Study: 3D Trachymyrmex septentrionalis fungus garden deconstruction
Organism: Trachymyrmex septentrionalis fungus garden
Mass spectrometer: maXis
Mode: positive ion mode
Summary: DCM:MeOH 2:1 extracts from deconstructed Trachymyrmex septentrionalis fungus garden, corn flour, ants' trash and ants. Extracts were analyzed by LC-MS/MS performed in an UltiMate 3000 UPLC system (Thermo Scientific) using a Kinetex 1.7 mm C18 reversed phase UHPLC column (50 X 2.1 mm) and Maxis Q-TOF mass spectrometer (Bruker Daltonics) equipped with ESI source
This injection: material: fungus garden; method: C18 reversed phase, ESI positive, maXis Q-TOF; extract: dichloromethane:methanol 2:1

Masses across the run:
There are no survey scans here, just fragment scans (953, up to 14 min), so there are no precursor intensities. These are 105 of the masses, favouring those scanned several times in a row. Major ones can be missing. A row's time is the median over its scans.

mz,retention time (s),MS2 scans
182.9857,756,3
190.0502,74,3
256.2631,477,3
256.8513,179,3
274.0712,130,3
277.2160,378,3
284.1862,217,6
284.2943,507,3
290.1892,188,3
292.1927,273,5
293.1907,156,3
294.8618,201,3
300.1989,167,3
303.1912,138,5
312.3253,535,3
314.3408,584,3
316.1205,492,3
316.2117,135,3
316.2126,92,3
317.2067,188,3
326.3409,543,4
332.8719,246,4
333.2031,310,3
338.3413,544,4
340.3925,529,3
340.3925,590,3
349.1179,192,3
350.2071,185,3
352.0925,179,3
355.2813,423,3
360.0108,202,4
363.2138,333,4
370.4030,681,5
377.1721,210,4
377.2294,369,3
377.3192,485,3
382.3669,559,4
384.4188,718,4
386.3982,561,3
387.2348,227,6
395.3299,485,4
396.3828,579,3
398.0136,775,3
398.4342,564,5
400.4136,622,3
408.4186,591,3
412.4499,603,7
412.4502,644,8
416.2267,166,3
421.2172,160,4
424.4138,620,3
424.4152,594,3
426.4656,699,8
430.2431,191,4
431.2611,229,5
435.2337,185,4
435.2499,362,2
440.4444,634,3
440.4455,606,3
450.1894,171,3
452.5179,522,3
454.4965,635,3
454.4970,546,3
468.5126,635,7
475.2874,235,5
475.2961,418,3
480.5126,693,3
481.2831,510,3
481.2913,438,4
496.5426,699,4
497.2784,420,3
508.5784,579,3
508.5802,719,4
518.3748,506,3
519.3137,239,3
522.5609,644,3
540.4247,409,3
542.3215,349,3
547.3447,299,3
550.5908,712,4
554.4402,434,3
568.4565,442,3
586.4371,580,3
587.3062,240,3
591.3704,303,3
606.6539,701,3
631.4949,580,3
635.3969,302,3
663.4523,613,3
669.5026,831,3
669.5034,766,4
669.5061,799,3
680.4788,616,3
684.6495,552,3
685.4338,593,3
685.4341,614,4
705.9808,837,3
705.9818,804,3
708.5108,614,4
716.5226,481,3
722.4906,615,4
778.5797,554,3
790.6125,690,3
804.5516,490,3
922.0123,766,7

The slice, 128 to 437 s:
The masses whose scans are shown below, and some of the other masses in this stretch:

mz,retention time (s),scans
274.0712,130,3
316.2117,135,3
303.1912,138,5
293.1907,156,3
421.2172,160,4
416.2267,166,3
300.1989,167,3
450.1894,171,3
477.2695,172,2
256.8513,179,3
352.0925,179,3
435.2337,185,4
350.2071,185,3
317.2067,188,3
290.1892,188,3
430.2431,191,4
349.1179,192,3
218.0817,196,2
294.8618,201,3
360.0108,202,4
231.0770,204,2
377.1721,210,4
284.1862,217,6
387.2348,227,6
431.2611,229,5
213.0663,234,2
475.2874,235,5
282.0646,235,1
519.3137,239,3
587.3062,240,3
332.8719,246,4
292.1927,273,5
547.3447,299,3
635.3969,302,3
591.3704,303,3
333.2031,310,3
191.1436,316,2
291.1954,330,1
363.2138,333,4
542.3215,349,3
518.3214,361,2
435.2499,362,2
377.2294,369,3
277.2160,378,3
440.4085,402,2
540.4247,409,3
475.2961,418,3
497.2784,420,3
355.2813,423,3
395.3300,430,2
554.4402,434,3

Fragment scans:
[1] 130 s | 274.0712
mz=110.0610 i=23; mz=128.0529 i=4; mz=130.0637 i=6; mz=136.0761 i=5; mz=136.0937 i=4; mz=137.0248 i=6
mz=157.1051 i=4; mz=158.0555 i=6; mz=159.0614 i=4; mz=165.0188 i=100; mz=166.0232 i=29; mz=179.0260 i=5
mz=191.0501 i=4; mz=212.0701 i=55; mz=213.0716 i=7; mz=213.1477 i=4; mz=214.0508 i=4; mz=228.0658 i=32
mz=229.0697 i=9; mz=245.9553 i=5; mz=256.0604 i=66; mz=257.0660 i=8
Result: Ion C14H12NO5+, likely [M+H]+ of C14H11NO5; structure open. Estimated probability 0.92.
Fragment ions:
  110.0610 = C6H8NO+
  137.0248 = C7H5O3+
  165.0188 = C8H5O4+
  212.0701 = C13H10NO2+ (CH2O3 lost)
  214.0508 = C12H8NO3+ (C2H4O2 lost)
  228.0658 = C13H10NO3+ (CH2O2 lost)
  256.0604 = C14H10NO4+ (H2O lost)

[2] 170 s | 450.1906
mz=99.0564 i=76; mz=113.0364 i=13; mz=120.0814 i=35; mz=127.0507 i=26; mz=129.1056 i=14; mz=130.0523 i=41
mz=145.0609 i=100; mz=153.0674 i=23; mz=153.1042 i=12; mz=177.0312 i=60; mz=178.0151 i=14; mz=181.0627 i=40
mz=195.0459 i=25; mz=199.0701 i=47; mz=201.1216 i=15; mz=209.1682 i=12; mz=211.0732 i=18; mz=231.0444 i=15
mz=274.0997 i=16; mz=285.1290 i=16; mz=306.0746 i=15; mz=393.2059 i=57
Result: Ion C18H32N3O8S+, likely [M+H]+ of C18H31N3O8S; structure open. Estimated probability 0.91. Class: Carboxylic acids and derivatives.
Fragment ions:
  99.0564 = C4H7N2O+
  120.0814 = C8H10N+
  127.0507 = C5H7N2O2+
  130.0523 = C8H6N2+•
  145.0609 = C5H9N2O3+
  153.0674 = C7H9N2O2+
  177.0312 = C8H5N2O3+
  181.0627 = C8H9N2O3+
  195.0459 = C13H7O2+
  211.0732 = C9H11N2O4+
  274.0997 = C11H18N2O4S+•
  306.0746 = C10H16N3O6S+

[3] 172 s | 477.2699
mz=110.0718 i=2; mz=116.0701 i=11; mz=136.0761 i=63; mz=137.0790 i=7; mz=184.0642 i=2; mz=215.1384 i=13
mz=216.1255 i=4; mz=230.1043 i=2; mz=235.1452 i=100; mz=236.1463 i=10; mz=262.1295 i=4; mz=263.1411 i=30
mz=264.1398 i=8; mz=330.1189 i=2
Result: Ion C24H37N4O6+, likely [M+H]+ of C24H36N4O6; structure open. Estimated probability 0.98.
Ranked candidates for C24H36N4O6 [M+H]+:
  CC(C)C(NC(=O)C(N)Cc1ccc(O)cc1)C(=O)NC(C(=O)N1CCCC1C(=O)O)C(C)C (in silico) 19%
  other 81%
Fragment ions:
  116.0701 = C5H10NO2+
  136.0761 = C8H10NO+
  215.1384 = C10H19N2O3+
  235.1452 = C13H19N2O2+
  262.1295 = C11H20NO6+
  263.1411 = C14H19N2O3+

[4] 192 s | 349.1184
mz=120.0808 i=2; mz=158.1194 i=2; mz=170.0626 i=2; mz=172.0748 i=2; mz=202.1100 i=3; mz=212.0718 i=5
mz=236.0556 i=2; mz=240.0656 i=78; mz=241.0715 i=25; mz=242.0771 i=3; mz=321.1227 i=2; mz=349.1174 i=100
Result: Ion C20H17N2O4+, likely [M+H]+ of C20H16N2O4; structure open. Estimated probability 0.95.
Fragment ions:
  212.0718 = C13H10NO2+
  240.0656 = C14H10NO3+
  349.1174 = C20H17N2O4+ precursor

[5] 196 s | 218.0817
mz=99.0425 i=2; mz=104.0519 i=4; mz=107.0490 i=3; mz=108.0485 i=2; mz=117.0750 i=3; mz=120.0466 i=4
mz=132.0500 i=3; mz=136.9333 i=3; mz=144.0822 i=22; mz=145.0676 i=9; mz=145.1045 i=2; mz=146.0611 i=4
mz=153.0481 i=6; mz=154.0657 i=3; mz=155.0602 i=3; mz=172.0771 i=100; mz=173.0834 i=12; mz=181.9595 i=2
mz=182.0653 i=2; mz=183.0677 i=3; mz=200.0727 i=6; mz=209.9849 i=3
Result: Ion C12H12NO3+, likely [M+H]+ of C12H11NO3; structure open. Estimated probability 0.91.
Fragment ions:
  144.0822 = C10H10N+ (C2H2O3 lost)
  172.0771 = C11H10NO+ (CH2O2 lost)

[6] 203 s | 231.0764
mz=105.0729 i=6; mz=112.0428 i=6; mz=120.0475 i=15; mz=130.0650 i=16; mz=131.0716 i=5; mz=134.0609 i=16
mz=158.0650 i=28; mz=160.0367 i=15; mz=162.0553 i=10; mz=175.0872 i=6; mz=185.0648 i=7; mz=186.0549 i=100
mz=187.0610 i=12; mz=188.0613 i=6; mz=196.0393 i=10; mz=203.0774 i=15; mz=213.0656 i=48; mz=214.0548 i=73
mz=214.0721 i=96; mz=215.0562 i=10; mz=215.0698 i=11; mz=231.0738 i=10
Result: Tentative composition C12H11N2O3+. This spectrum alone may not be enough to confirm it.

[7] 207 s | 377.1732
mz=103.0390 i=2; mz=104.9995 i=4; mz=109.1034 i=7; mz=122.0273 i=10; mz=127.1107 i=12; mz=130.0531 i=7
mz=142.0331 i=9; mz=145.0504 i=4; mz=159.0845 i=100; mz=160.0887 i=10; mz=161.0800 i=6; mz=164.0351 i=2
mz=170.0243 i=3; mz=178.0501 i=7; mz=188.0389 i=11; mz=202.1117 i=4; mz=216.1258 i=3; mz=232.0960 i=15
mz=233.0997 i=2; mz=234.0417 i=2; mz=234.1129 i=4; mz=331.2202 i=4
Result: Ion C16H29N2O6S+, likely [M+H]+ of C16H28N2O6S; structure open. Estimated probability 0.95.
Ranked candidates for C16H28N2O6S [M+H]+:
  CCCCCC(=O)CCSCC(NC(=O)CCC(N)C(=O)O)C(=O)O (in silico) 19%
  other 81%
Fragment ions:
  122.0273 = C3H8NO2S+
  142.0331 = C6H8NOS+
  159.0845 = C8H15OS+
  178.0501 = C9H8NO3+
  188.0389 = C7H10NO3S+
  234.1129 = C13H16NO3+

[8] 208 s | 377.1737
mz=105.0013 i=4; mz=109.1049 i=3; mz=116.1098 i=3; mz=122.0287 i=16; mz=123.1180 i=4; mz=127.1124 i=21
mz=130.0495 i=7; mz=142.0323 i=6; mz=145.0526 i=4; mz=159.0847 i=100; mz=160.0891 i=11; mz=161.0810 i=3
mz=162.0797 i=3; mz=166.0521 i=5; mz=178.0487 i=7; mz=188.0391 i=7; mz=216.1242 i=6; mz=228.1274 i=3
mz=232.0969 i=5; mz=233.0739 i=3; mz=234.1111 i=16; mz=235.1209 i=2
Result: Ion C16H29N2O6S+, likely [M+H]+ of C16H28N2O6S; structure open. Estimated probability 0.94.
Ranked candidates for C16H28N2O6S [M+H]+:
  CCCCCC(=O)CCSCC(NC(=O)CCC(N)C(=O)O)C(=O)O (in silico) 19%
  other 81%
Fragment ions:
  127.1124 = C8H15O+
  130.0495 = C5H8NO3+
  142.0323 = C6H8NOS+
  159.0847 = C8H15OS+
  188.0391 = C7H10NO3S+
  216.1242 = C10H18NO4+
  232.0969 = C13H14NO3+

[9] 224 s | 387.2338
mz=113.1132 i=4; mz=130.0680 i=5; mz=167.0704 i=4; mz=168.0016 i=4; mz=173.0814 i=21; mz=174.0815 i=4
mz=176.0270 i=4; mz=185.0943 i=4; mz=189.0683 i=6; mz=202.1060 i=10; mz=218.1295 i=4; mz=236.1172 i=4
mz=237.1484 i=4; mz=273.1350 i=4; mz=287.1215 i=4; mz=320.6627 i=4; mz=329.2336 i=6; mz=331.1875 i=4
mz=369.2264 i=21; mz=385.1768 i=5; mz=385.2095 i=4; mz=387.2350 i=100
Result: Tentative composition C18H36NaO7+. This scan alone may not settle the call.

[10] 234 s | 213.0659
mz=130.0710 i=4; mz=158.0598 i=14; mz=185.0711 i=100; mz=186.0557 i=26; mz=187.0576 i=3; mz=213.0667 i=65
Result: Composition C12H9N2O2+; not identified further. Estimated probability 1.00.
Fragment ions:
  158.0598 = C10H8NO+ (C2HNO lost)
  185.0711 = C11H9N2O+ (CO lost)
  186.0557 = C11H8NO2+ (HCN lost)
  213.0667 = C12H9N2O2+ precursor

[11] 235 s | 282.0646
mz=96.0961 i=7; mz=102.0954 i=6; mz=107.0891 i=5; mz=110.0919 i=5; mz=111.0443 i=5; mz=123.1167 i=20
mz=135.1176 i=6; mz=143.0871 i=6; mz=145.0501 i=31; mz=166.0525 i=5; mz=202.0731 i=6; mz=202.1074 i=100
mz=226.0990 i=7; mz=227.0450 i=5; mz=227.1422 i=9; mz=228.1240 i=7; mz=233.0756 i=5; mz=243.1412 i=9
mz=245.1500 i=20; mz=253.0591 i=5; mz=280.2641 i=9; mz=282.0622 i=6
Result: Unknown.

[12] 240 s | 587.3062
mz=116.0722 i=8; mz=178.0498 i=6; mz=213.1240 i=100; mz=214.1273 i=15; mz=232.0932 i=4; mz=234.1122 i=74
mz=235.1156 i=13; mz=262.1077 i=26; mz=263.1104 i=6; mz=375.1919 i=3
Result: Composition C30H43N4O8+; not identified further. This ion alone may not settle the call. Estimated probability 0.91.
Fragment ions:
  178.0498 = C9H8NO3+
  213.1240 = C10H17N2O3+
  232.0932 = C8H14N3O5+
  262.1077 = C14H16NO4+

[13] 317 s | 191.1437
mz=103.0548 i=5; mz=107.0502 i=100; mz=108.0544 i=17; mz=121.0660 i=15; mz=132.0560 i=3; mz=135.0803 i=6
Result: Composition C13H19O+; not identified further. Estimated probability 1.00.
Fragment ions:
  103.0548 = C8H7+ (C5H12O lost)
  107.0502 = C7H7O+ (C6H12 lost)
  121.0660 = C8H9O+ (C5H10 lost)
  135.0803 = C9H11O+ (C4H8 lost)

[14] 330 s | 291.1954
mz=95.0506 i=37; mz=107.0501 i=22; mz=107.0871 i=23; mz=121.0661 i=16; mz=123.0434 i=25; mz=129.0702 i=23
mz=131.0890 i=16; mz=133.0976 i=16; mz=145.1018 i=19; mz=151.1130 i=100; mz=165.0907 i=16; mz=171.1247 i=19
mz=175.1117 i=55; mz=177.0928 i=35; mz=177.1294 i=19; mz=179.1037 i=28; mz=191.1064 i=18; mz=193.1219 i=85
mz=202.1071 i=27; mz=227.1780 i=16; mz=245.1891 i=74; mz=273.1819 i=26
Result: Composition C18H27O3+; not identified further. Estimated probability 1.00.
Fragment ions:
  95.0506 = C6H7O+
  107.0501 = C7H7O+
  121.0661 = C8H9O+
  129.0702 = C10H9+
  145.1018 = C11H13+
  151.1130 = C10H15O+
  165.0907 = C10H13O2+
  175.1117 = C12H15O+
  177.0928 = C11H13O2+
  191.1064 = C12H15O2+
  193.1219 = C12H17O2+ (C6H10O lost)

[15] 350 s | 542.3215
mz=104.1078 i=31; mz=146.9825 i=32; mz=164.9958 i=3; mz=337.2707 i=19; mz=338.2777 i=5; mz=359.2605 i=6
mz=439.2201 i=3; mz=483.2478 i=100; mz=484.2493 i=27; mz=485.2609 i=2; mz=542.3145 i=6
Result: Ion C26H50NNaO7P+, likely [M+Na]+ of C26H50NO7P; structure open. Estimated probability 0.98. Class: Glycerophospholipids.
Fragment ions:
  104.1078 = C5H14NO+
  146.9825 = C2H5NaO4P+
  337.2707 = C19H38NaO3+
  359.2605 = C23H35O3+
  483.2478 = C23H41NaO7P+ (C3H9N lost)

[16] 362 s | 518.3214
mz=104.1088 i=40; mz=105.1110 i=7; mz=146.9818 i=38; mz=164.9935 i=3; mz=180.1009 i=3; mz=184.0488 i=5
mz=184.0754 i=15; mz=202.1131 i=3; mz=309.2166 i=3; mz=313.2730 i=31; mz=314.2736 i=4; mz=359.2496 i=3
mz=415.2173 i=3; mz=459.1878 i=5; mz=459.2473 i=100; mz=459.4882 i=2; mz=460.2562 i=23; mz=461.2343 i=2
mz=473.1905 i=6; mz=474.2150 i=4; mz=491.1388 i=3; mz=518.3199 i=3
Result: [M+Na]+ of LPC 16:0, C24H50NO7P. Estimated probability 0.94.
Fragment ions:
  146.9818 = C2H5NaO4P+
  184.0754 = C12H10NO+
  313.2730 = C19H37O3+
  459.2473 = C21H41NaO7P+ (C3H9N lost)
  518.3199 = C24H50NNaO7P+ precursor

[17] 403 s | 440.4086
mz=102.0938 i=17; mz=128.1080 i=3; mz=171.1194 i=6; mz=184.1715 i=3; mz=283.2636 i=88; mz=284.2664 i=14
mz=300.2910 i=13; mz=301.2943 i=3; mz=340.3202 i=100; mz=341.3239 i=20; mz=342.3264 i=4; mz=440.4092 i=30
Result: Ion C27H54NO3+, likely [M+H]+ of C27H53NO3; structure open. Estimated probability 0.97. Class: Fatty Acyls.
Ranked candidates for C27H53NO3 [M+H]+:
  CCCCCCCCCCCCCCCC(=O)OCCN1C(C)(C)CC(O)CC1(C)C (in silico) 21%
  other 79%
Fragment ions:
  283.2636 = C18H35O2+
  300.2910 = C18H38NO2+
  340.3202 = C21H42NO2+
  440.4092 = C27H54NO3+ precursor

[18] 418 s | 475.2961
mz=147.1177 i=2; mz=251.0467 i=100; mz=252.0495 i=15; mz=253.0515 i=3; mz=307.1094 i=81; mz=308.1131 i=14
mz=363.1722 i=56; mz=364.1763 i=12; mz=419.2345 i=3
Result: Ion C28H44O4P+, likely [M+H]+ of C28H43O4P; structure open. Estimated probability 0.90. Class: Organic phosphoric acids and derivatives.
Fragment ions:
  251.0467 = C12H12O4P+
  307.1094 = C16H20O4P+
  363.1722 = C20H28O4P+

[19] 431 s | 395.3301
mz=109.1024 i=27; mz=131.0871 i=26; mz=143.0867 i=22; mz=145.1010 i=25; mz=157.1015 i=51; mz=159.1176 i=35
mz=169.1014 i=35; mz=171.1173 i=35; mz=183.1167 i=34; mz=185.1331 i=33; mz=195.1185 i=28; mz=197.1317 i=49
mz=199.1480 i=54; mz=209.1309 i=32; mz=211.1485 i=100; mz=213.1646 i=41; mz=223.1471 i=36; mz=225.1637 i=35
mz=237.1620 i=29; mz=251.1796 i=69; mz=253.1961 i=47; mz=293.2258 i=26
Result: Composition C28H43O+; not identified further. Estimated probability 1.00. Class: Steroids and steroid derivatives.
Fragment ions:
  109.1024 = C8H13+
  143.0867 = C11H11+
  145.1010 = C11H13+
  157.1015 = C12H13+
  159.1176 = C12H15+
  169.1014 = C13H13+
  171.1173 = C13H15+
  183.1167 = C14H15+
  185.1331 = C14H17+
  195.1185 = C15H15+
  199.1480 = C15H19+
  211.1485 = C16H19+
  213.1646 = C16H21+
  225.1637 = C17H21+
  251.1796 = C19H23+
  253.1961 = C19H25+
  293.2258 = C22H29+

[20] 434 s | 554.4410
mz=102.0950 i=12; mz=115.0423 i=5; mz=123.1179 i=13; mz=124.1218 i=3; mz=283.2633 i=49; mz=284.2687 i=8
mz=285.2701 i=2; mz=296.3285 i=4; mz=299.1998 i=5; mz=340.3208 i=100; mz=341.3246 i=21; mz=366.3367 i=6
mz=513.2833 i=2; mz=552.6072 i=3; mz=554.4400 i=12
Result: Composition C32H60NO6+; not identified further. Estimated probability 0.96.
Fragment ions:
  123.1179 = C9H15+
  283.2633 = C18H35O2+
  299.1998 = C20H27O2+
  340.3208 = C21H42NO2+
  366.3367 = C23H44NO2+
  554.4400 = C32H60NO6+ precursor

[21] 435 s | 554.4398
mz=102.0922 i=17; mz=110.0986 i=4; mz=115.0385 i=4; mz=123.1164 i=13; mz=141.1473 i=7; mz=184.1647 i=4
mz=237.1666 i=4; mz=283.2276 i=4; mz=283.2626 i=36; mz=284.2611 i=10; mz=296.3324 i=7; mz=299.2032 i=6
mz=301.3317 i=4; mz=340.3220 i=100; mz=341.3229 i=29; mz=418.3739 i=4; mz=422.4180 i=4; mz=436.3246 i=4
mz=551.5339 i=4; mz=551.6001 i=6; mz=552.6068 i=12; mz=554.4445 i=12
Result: Composition C32H60NO6+; not identified further. Estimated probability 0.96.
Fragment ions:
  102.0922 = C5H12NO+
  115.0385 = C5H7O3+
  123.1164 = C9H15+
  283.2626 = C18H35O2+
  284.2611 = C17H34NO2+
  296.3324 = C20H42N+
  299.2032 = C20H27O2+
  340.3220 = C21H42NO2+
  554.4445 = C32H60NO6+ precursor

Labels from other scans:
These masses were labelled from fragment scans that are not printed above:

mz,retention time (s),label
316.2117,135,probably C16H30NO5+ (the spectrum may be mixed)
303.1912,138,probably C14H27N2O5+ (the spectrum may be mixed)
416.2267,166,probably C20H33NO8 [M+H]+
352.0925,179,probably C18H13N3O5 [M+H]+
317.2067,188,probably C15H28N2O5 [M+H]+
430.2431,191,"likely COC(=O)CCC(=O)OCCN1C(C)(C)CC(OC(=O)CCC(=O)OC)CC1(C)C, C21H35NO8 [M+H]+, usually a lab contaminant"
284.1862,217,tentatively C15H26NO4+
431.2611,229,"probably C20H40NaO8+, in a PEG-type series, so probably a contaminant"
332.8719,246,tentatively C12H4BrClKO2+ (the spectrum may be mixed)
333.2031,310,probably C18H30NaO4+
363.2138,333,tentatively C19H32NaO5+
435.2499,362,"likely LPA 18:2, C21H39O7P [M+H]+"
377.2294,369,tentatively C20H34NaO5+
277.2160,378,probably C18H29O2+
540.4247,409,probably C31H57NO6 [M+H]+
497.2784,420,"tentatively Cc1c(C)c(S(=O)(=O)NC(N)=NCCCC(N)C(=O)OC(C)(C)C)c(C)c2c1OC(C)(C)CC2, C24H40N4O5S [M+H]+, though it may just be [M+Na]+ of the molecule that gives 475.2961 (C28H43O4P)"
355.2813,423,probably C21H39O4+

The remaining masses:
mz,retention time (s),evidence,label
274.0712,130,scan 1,probably C14H11NO5 [M+H]+
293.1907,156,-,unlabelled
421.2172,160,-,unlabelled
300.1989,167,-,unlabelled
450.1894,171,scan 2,probably C18H31N3O8S [M+H]+
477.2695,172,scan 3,probably C24H36N4O6 [M+H]+
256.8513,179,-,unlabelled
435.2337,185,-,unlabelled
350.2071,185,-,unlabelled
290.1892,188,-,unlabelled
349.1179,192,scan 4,probably C20H16N2O4 [M+H]+
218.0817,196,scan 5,probably C12H11NO3 [M+H]+
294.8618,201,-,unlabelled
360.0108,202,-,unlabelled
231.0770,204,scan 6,tentatively C12H11N2O3+
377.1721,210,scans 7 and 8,probably C16H28N2O6S [M+H]+
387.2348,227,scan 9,"tentatively C18H36NaO7+, in a PEG-type series, so probably a contaminant"
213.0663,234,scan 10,C12H9N2O2+
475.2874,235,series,"likely a PEG-type polymer or detergent, in a series with steps of C2H4O"
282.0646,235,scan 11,unlabelled
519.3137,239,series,"likely a PEG-type polymer or detergent, in a series with steps of C2H4O"
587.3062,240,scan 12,probably C30H43N4O8+
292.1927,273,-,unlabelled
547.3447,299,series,"likely a PEG-type polymer or detergent, in a series with steps of C2H4O"
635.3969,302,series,"likely a PEG-type polymer or detergent, in a series with steps of C2H4O"
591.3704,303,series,"likely a PEG-type polymer or detergent, in a series with steps of C2H4O"
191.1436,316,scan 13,C13H19O+
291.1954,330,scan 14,C18H27O3+
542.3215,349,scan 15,probably C26H50NO7P [M+Na]+
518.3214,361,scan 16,"LPC 16:0, C24H50NO7P [M+Na]+"
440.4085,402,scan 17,probably C27H53NO3 [M+H]+
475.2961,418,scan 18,probably C28H43O4P [M+H]+
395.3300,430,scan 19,C28H43O+
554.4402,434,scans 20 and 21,C32H60NO6+